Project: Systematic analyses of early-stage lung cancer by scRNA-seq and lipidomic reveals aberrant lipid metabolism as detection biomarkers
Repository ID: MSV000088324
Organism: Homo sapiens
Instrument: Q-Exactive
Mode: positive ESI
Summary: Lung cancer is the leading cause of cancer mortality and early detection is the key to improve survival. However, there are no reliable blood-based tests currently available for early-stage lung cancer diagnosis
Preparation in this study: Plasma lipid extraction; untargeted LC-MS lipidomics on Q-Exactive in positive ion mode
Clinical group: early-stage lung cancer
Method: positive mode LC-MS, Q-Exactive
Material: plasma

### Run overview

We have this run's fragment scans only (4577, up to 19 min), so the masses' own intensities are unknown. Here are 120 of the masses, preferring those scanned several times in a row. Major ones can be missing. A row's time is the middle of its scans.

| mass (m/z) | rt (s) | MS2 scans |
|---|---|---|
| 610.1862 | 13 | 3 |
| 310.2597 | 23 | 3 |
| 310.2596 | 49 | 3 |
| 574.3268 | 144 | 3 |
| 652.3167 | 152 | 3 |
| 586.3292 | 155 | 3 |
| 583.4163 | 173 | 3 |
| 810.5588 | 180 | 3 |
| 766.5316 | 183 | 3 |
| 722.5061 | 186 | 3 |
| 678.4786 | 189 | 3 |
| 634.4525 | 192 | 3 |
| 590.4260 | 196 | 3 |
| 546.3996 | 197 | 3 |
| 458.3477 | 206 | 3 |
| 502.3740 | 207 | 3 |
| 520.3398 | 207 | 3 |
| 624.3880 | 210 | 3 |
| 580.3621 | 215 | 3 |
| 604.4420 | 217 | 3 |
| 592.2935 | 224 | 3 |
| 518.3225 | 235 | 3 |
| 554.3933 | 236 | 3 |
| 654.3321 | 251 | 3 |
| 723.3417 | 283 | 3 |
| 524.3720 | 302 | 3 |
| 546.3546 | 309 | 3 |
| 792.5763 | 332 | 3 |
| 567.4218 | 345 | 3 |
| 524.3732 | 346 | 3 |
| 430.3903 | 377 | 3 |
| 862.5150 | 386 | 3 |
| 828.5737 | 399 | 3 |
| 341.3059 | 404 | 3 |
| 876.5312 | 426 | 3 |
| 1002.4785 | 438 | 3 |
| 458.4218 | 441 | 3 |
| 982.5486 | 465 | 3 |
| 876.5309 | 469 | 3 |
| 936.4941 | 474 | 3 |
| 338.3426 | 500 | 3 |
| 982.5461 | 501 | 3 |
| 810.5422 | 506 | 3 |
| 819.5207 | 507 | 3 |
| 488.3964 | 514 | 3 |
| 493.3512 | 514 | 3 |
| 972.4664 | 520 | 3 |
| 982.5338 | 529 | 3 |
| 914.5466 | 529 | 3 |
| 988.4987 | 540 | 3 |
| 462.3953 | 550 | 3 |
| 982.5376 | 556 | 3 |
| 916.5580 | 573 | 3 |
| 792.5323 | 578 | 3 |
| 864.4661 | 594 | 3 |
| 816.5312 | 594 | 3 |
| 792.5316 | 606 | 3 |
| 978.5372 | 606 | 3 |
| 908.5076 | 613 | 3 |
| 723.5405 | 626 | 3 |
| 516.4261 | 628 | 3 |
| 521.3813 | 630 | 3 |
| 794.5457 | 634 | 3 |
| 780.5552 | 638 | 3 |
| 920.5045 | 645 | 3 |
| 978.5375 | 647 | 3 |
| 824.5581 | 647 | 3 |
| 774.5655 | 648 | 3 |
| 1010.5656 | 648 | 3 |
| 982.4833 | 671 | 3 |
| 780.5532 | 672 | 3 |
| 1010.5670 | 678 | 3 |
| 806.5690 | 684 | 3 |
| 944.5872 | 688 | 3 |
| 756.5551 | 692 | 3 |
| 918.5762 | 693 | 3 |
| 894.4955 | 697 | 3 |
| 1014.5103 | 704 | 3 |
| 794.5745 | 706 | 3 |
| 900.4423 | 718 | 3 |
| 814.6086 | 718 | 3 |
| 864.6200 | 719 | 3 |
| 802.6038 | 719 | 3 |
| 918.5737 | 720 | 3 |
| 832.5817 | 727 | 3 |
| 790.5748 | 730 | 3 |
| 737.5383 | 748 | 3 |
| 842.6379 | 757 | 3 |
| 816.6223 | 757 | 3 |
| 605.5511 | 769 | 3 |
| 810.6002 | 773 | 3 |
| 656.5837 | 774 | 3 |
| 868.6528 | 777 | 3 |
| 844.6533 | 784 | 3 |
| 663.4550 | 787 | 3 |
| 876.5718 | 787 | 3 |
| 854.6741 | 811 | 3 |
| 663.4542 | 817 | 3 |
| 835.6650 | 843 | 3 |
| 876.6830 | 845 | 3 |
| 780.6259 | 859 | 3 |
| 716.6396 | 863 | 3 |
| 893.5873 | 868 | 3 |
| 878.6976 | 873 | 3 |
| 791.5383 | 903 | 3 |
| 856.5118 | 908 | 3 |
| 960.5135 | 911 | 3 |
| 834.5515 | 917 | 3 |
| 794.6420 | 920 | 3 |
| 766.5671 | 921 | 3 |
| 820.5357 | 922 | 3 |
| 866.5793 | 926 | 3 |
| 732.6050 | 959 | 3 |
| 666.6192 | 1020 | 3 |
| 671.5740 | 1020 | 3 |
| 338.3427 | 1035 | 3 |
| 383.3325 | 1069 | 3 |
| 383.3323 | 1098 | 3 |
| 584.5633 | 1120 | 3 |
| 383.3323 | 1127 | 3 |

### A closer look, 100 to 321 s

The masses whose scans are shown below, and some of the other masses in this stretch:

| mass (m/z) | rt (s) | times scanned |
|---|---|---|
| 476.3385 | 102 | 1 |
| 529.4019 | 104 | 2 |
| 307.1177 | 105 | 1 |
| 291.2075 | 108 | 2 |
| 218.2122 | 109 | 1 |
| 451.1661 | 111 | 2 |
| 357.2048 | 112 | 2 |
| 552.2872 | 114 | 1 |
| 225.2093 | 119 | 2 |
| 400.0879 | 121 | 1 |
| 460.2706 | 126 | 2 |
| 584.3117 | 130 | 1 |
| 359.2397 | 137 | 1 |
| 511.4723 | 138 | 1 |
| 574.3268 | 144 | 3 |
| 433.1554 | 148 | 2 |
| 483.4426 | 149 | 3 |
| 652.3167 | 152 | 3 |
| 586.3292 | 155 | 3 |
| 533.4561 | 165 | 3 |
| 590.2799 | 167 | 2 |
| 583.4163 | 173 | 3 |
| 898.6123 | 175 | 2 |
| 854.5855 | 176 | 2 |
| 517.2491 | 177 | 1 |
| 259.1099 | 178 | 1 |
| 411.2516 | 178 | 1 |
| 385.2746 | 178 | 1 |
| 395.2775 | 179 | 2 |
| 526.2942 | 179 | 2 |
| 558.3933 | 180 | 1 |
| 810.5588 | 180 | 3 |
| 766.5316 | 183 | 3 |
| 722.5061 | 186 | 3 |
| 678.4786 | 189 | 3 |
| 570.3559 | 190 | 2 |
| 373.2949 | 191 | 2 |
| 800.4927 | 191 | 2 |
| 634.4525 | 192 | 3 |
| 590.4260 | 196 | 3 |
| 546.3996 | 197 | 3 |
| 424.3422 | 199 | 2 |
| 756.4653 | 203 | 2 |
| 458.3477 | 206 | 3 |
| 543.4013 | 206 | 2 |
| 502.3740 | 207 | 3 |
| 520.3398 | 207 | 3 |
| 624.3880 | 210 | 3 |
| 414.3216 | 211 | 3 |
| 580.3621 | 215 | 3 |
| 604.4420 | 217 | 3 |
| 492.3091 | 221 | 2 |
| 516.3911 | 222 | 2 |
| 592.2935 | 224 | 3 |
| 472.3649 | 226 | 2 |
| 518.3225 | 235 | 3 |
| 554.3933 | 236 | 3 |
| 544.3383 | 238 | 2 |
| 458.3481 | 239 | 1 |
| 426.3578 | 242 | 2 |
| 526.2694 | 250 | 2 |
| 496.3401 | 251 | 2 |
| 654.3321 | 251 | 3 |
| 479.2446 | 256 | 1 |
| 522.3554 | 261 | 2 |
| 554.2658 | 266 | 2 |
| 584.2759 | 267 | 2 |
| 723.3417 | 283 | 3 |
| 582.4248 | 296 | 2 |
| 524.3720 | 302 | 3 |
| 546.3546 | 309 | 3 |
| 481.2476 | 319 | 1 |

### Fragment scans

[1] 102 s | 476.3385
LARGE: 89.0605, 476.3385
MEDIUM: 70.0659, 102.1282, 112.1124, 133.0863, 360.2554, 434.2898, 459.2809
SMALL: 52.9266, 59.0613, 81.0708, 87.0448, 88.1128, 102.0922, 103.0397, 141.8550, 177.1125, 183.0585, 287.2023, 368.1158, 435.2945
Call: Fragments with one fitting formula: 112.1124 C7H14N+, 102.1282 C6H16N+, 89.0605 C4H9O2+, 88.1128 C5H14N+, 87.0448 C4H7O2+, 70.0659 C4H8N+, 59.0613 C2H7N2+. Possible markers: 89.0605 (polyethylene glycol unit), 70.0659 (proline immonium).

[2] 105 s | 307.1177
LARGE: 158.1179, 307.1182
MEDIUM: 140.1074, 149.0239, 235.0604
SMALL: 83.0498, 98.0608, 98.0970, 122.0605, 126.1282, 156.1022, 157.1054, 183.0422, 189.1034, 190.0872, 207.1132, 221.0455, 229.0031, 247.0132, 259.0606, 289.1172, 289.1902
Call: Ion formula C16H19O6+; adduct and structure open. A better scan would help confirm this.

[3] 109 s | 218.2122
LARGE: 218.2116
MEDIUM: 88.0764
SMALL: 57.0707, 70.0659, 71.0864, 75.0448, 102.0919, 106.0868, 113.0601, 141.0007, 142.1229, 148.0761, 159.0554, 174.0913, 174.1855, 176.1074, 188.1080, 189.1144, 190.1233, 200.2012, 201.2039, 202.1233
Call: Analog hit: Lauryldiethanolamine | CCCCCCCCCCCCN(CCO)CCO | [M+H]+ | delta -56.0626 | -C4H8. Formula C12H27NO2, [M+H]+. The link is tentative.
Assigned peaks:
218.2116 precursor
200.2012 C12H26NO+
174.1855 C10H24NO+
106.0868 C4H12NO2+
102.0919 C5H12NO+
88.0764 C4H10NO+
71.0864 C5H11+
70.0659 C4H8N+
57.0707 C4H9+

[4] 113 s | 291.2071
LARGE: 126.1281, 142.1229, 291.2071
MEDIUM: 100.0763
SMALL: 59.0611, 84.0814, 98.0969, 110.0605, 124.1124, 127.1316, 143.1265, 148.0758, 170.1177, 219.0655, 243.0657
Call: Ion C17H27N2O2+, likely [M+H]+ of C17H26N2O2; structure open. Confidence 0.92.
Assigned peaks:
291.2071 precursor
170.1177 C9H16NO2+
142.1229 C8H16NO+
126.1281 C8H16N+
124.1124 C8H14N+
100.0763 C5H10NO+
84.0814 C5H10N+

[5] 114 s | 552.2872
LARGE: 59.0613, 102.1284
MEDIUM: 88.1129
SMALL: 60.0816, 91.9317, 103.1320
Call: Fragments with one fitting formula: 102.1284 C6H16N+, 88.1129 C5H14N+, 60.0816 C3H10N+, 59.0613 C2H7N2+.

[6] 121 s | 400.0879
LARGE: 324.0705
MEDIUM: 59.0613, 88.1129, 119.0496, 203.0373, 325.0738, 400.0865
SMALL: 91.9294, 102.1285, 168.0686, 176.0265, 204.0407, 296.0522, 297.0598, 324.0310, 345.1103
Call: Fragments with one fitting formula: 102.1285 C6H16N+, 88.1129 C5H14N+, 59.0613 C2H7N2+.

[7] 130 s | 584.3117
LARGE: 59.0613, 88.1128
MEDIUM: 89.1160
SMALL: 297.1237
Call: Fragments with one fitting formula: 88.1128 C5H14N+, 59.0613 C2H7N2+.

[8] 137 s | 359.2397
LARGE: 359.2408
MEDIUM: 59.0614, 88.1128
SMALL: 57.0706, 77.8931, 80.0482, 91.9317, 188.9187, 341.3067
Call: Ion formula C17H36NaO6+; adduct and structure open. Another ion of the same compound would help confirm this.

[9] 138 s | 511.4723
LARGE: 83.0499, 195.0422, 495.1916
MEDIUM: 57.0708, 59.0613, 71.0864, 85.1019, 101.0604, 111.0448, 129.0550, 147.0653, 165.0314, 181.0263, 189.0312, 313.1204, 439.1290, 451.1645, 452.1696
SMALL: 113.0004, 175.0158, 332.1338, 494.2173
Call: Ion formula C32H63O4+; adduct and structure open.

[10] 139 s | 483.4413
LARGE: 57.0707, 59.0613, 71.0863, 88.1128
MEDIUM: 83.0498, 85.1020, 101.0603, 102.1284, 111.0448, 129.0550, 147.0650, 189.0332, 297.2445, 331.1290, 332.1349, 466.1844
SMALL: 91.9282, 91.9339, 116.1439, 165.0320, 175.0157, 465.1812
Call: Ion C30H59O4+, likely [M+H]+ of C30H58O4; structure open. Confidence 0.92.
Assigned peaks:
297.2445 C18H33O3+
147.0650 C6H11O4+
129.0550 C6H9O3+
111.0448 C6H7O2+
101.0603 C5H9O2+
85.1020 C6H13+
83.0498 C5H7O+
71.0863 C5H11+
57.0707 C4H9+

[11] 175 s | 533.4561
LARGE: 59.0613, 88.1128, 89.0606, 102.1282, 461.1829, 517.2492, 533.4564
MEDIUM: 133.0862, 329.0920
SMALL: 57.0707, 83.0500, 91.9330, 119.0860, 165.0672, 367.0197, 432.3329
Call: Ion formula C32H62NaO4+; adduct and structure open. Another ion of the same compound would help confirm this. Some main peaks are unassigned, so the spectrum may be mixed.

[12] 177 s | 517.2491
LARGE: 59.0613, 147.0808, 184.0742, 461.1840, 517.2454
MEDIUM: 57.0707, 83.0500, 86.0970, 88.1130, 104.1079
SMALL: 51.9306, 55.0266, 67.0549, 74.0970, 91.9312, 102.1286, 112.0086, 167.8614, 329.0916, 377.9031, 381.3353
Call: Fragments with one fitting formula: 104.1079 C5H14NO+, 102.1286 C6H16N+, 88.1130 C5H14N+, 86.0970 C5H12N+, 74.0970 C4H12N+, 67.0549 C5H7+, 59.0613 C2H7N2+, 57.0707 C4H9+.

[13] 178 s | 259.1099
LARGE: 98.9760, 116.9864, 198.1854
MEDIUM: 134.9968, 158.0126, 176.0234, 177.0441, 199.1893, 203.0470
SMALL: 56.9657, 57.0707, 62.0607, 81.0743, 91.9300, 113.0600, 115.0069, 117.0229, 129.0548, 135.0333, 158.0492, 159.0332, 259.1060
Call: Best ion formula, uncertain: C12H20O4P+. Some main peaks are unassigned, so the spectrum may be mixed.

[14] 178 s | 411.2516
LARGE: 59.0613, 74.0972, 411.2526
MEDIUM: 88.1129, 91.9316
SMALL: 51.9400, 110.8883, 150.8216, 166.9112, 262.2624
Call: Best ion formula, uncertain: C21H40KO5+. Another ion of the same compound would help confirm this. Some main peaks are unassigned, so the spectrum may be mixed.

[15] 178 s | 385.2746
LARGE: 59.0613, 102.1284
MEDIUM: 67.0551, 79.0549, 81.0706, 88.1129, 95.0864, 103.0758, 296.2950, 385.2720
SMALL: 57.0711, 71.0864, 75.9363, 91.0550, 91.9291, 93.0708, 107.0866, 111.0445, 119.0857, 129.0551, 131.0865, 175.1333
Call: Best ion formula, uncertain: C25H37O3+. The call may need more than this one scan. Some main peaks are unassigned, so the spectrum may be mixed.

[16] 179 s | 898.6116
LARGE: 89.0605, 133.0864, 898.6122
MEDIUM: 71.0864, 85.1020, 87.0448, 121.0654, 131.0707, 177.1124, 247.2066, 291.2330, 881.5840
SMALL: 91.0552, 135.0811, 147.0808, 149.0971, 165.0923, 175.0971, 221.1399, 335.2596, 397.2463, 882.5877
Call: Tentatively CCCCCCCCCc1ccc(OCCOCCOCCOCCOCCOCCOCCOCCOCCOCCOCCOCCOCCOCCOCCO)cc1 or a related isomer (C45H84O16, [M+NH4]+). Confidence 0.52.
Assigned peaks:
898.6122 precursor
881.5840 C45H85O16+
335.2596 C21H35O3+
291.2330 C19H31O2+
247.2066 C17H27O+
221.1399 C10H21O5+
177.1124 C8H17O4+
175.0971 C8H15O4+
165.0923 C10H13O2+
149.0971 C10H13O+
147.0808 C10H11O+
135.0811 C9H11O+
133.0864 C6H13O3+
131.0707 C6H11O3+
121.0654 C8H9O+
91.0552 C7H7+
89.0605 C4H9O2+
87.0448 C4H7O2+
85.1020 C6H13+
71.0864 C5H11+
Ranked candidates for C45H84O16 [M+NH4]+:
CCCCCCCCCc1ccc(OCCOCCOCCOCCOCCOCCOCCOCCOCCOCCOCCOCCOCCOCCOCCO)cc1: 39%
CCC(C)CCC(CC)c1ccc(OCCOCCOCCOCCOCCOCCOCCOCCOCCOCCOCCOCCOCCOCCOCCO)cc1: 4%
other: 57%

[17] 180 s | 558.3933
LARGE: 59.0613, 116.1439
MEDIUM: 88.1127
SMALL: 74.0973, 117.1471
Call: Fragments with one fitting formula: 116.1439 C7H18N+, 88.1127 C5H14N+, 59.0613 C2H7N2+.

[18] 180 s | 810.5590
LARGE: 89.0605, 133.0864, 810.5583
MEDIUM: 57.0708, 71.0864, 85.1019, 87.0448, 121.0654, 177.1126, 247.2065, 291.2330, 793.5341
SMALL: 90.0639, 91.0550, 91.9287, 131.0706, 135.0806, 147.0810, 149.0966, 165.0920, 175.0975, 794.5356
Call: Tentatively CCCCCCCCCc1ccc(OCCOCCOCCOCCOCCOCCOCCOCCOCCOCCOCCOCCOCCO)cc1 or a related isomer (C41H76O14, [M+NH4]+). Confidence 0.52.
Assigned peaks:
810.5583 precursor
793.5341 C41H77O14+
291.2330 C19H31O2+
247.2065 C17H27O+
177.1126 C8H17O4+
175.0975 C8H15O4+
165.0920 C10H13O2+
149.0966 C10H13O+
147.0810 C10H11O+
135.0806 C9H11O+
133.0864 C6H13O3+
131.0706 C6H11O3+
121.0654 C8H9O+
91.0550 C7H7+
89.0605 C4H9O2+
87.0448 C4H7O2+
85.1019 C6H13+
71.0864 C5H11+
57.0708 C4H9+
Ranked candidates for C41H76O14 [M+NH4]+:
CCCCCCCCCc1ccc(OCCOCCOCCOCCOCCOCCOCCOCCOCCOCCOCCOCCOCCO)cc1: 23%
CCCCCCC(C)(C)c1ccc(OCCOCCOCCOCCOCCOCCOCCOCCOCCOCCOCCOCCOCCO)cc1: 5%
CCC(C)CCC(CC)c1ccc(OCCOCCOCCOCCOCCOCCOCCOCCOCCOCCOCCOCCOCCO)cc1: 5%
CCCCCC(C)(CC)c1ccc(OCCOCCOCCOCCOCCOCCOCCOCCOCCOCCOCCOCCOCCO)cc1: 3%
other: 64%

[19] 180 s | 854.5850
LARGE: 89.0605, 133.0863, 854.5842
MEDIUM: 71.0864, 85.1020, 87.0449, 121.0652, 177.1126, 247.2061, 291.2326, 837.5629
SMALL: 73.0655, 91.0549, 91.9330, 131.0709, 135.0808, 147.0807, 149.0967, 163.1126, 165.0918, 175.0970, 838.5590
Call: Tentatively CCCCCCCCCc1ccc(OCCOCCOCCOCCOCCOCCOCCOCCOCCOCCOCCOCCOCCOCCO)cc1 or a related isomer (C43H80O15, [M+NH4]+). Confidence 0.52.
Assigned peaks:
854.5842 precursor
838.5590 C42H80NO15+
837.5629 C43H81O15+
291.2326 C19H31O2+
247.2061 C17H27O+
177.1126 C8H17O4+
175.0970 C8H15O4+
163.1126 C11H15O+
149.0967 C10H13O+
147.0807 C10H11O+
133.0863 C6H13O3+
131.0709 C6H11O3+
121.0652 C8H9O+
91.0549 C7H7+
89.0605 C4H9O2+
87.0449 C4H7O2+
85.1020 C6H13+
73.0655 C4H9O+
71.0864 C5H11+
Ranked candidates for C43H80O15 [M+NH4]+:
CCCCCCCCCc1ccc(OCCOCCOCCOCCOCCOCCOCCOCCOCCOCCOCCOCCOCCOCCO)cc1: 33%
CCC(C)CCC(CC)c1ccc(OCCOCCOCCOCCOCCOCCOCCOCCOCCOCCOCCOCCOCCOCCO)cc1: 6%
CCCCCCC(C)(C)c1ccc(OCCOCCOCCOCCOCCOCCOCCOCCOCCOCCOCCOCCOCCOCCO)cc1: 4%
other: 57%

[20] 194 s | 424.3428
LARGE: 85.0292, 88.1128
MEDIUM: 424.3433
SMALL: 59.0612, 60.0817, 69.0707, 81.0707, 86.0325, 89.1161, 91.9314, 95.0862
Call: Fragments are those of a acylcarnitine. Mass fits CAR 18:2, C25H45NO4, as [M+H]+.
Assigned peaks:
424.3433 precursor
88.1128 C5H14N+
85.0292 C4H5O2+
69.0707 C5H9+
60.0817 C3H10N+

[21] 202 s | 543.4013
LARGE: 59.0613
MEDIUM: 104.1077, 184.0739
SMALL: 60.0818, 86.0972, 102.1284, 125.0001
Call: Ion formula C29H55N2O7+; adduct and structure open. Another ion of the same compound would help confirm this. Confidence 0.93.
Assigned peaks:
104.1077 C5H14NO+
102.1284 C6H16N+
86.0972 C5H12N+
59.0613 C2H7N2+

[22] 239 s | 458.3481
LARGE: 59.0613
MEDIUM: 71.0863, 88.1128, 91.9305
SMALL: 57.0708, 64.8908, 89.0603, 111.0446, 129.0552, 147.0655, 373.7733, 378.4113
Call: Ion formula C25H48NO6+; adduct and structure open. A better scan would help confirm this. Some main peaks are unassigned, so the spectrum may be mixed.

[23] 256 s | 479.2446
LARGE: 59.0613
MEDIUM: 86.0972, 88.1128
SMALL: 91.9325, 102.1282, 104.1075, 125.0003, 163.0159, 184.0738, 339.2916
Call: Best ion formula, uncertain: C23H41Cl2N2O4+. Another ion of the same compound would help confirm this. Confidence 0.87.
Assigned peaks:
125.0003 C3H6ClO3+
88.1128 C5H14N+
86.0972 C5H12N+
59.0613 C2H7N2+

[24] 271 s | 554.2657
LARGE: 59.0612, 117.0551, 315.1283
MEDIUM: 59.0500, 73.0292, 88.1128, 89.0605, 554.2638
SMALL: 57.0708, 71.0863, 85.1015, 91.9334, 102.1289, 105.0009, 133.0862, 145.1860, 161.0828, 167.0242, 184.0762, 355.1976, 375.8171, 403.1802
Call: Fragments with one fitting formula: 117.0551 C5H9O3+, 102.1289 C6H16N+, 89.0605 C4H9O2+, 88.1128 C5H14N+, 85.1015 C6H13+, 73.0292 C3H5O2+, 71.0863 C5H11+, 59.0612 C2H7N2+, 59.0500 C3H7O+. Possible markers: 89.0605 (polyethylene glycol unit).

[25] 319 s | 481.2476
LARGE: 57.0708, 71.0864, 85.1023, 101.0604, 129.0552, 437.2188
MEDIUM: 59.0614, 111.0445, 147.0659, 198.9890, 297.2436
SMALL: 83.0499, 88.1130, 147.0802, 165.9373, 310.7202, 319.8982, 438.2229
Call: Fragments with one fitting formula: 88.1130 C5H14N+, 85.1023 C6H13+, 71.0864 C5H11+, 59.0614 C2H7N2+, 57.0708 C4H9+.

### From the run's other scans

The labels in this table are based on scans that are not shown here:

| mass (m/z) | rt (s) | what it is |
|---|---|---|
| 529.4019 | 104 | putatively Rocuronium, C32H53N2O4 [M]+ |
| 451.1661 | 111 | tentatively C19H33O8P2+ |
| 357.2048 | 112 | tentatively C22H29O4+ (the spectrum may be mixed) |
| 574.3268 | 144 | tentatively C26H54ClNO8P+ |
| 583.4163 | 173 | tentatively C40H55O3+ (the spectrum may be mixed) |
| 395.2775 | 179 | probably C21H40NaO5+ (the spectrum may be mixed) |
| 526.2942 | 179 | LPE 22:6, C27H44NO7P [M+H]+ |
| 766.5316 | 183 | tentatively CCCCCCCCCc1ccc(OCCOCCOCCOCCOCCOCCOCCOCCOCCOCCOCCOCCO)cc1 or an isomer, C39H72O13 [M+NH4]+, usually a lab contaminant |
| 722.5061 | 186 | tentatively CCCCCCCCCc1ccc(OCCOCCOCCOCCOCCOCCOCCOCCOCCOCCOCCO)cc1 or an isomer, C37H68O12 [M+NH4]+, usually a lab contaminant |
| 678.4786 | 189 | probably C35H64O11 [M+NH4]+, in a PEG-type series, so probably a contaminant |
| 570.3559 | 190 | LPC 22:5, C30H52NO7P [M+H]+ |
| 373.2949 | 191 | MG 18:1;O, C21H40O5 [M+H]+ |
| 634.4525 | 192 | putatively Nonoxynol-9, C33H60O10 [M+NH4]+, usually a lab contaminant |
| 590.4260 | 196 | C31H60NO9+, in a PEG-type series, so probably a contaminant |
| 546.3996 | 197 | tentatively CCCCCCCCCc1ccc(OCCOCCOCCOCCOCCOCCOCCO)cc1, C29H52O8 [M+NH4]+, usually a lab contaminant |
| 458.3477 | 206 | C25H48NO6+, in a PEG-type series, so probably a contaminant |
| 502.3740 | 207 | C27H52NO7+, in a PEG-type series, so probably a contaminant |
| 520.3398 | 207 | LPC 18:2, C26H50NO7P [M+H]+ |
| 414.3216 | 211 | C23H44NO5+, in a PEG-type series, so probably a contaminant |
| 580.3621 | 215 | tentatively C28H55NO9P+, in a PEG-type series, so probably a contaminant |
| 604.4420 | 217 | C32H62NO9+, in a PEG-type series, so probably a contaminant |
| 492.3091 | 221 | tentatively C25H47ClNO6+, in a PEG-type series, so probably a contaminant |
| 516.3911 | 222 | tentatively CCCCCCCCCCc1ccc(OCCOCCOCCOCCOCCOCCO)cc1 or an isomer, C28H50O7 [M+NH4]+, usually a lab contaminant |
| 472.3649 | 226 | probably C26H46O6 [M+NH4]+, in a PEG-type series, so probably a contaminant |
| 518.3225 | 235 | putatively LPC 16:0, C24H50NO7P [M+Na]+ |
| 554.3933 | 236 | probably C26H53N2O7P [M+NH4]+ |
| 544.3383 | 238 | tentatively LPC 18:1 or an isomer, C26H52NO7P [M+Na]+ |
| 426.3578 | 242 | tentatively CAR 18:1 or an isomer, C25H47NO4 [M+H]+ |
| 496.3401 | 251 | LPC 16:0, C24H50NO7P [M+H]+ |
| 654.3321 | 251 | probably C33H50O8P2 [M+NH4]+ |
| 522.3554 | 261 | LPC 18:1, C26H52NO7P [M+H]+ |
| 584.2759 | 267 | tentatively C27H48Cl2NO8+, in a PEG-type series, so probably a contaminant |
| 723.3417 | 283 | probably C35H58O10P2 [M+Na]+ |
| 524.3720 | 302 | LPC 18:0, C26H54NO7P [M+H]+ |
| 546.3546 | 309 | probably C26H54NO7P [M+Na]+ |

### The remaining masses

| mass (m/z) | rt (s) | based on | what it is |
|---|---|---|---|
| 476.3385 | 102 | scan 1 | unlabelled |
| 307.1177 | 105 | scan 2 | probably C16H19O6+ |
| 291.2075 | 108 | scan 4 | probably C17H26N2O2 [M+H]+ |
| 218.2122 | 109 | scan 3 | probably C12H27NO2 [M+H]+ |
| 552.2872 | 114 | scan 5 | unlabelled |
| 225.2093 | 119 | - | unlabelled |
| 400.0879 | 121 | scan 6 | unlabelled |
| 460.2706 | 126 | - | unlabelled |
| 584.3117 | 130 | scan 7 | unlabelled |
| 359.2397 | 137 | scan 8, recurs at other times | probably C17H36NaO6+ (perhaps background, or a peak's tail) |
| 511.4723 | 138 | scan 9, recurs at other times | probably C32H63O4+ (perhaps background, or a peak's tail) |
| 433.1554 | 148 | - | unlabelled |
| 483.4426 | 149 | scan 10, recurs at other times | probably C30H58O4 [M+H]+ (perhaps background, or a peak's tail) |
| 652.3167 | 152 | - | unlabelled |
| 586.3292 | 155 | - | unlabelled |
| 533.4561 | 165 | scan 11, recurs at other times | probably C32H62NaO4+ (the spectrum may be mixed) (perhaps background, or a peak's tail) |
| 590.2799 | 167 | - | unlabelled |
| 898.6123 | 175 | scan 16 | tentatively CCCCCCCCCc1ccc(OCCOCCOCCOCCOCCOCCOCCOCCOCCOCCOCCOCCOCCOCCOCCO)cc1 or an isomer, C45H84O16 [M+NH4]+, usually a lab contaminant |
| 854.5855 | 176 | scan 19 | tentatively CCCCCCCCCc1ccc(OCCOCCOCCOCCOCCOCCOCCOCCOCCOCCOCCOCCOCCOCCO)cc1 or an isomer, C43H80O15 [M+NH4]+, usually a lab contaminant |
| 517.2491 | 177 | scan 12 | unlabelled |
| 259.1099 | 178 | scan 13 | tentatively C12H20O4P+ (the spectrum may be mixed) |
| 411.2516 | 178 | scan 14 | tentatively C21H40KO5+ (the spectrum may be mixed) |
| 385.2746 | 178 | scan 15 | tentatively C25H37O3+ (the spectrum may be mixed) |
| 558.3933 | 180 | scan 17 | unlabelled |
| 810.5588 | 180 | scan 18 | tentatively CCCCCCCCCc1ccc(OCCOCCOCCOCCOCCOCCOCCOCCOCCOCCOCCOCCOCCO)cc1 or an isomer, C41H76O14 [M+NH4]+, usually a lab contaminant |
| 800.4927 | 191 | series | probably a PEG-type polymer or detergent, one of a series with steps of C2H4O |
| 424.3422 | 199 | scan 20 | CAR 18:2, C25H45NO4 [M+H]+ |
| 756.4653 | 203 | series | probably a PEG-type polymer or detergent, one of a series with steps of C2H4O |
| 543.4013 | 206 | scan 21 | probably C29H55N2O7+ |
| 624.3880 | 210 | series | probably a PEG-type polymer or detergent, one of a series with steps of C2H4O |
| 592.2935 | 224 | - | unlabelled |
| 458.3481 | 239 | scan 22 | probably C25H48NO6+ (the spectrum may be mixed) |
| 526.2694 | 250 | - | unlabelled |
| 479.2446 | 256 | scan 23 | tentatively C23H41Cl2N2O4+ |
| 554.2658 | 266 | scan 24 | unlabelled |
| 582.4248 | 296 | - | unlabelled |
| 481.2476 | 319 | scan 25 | unlabelled |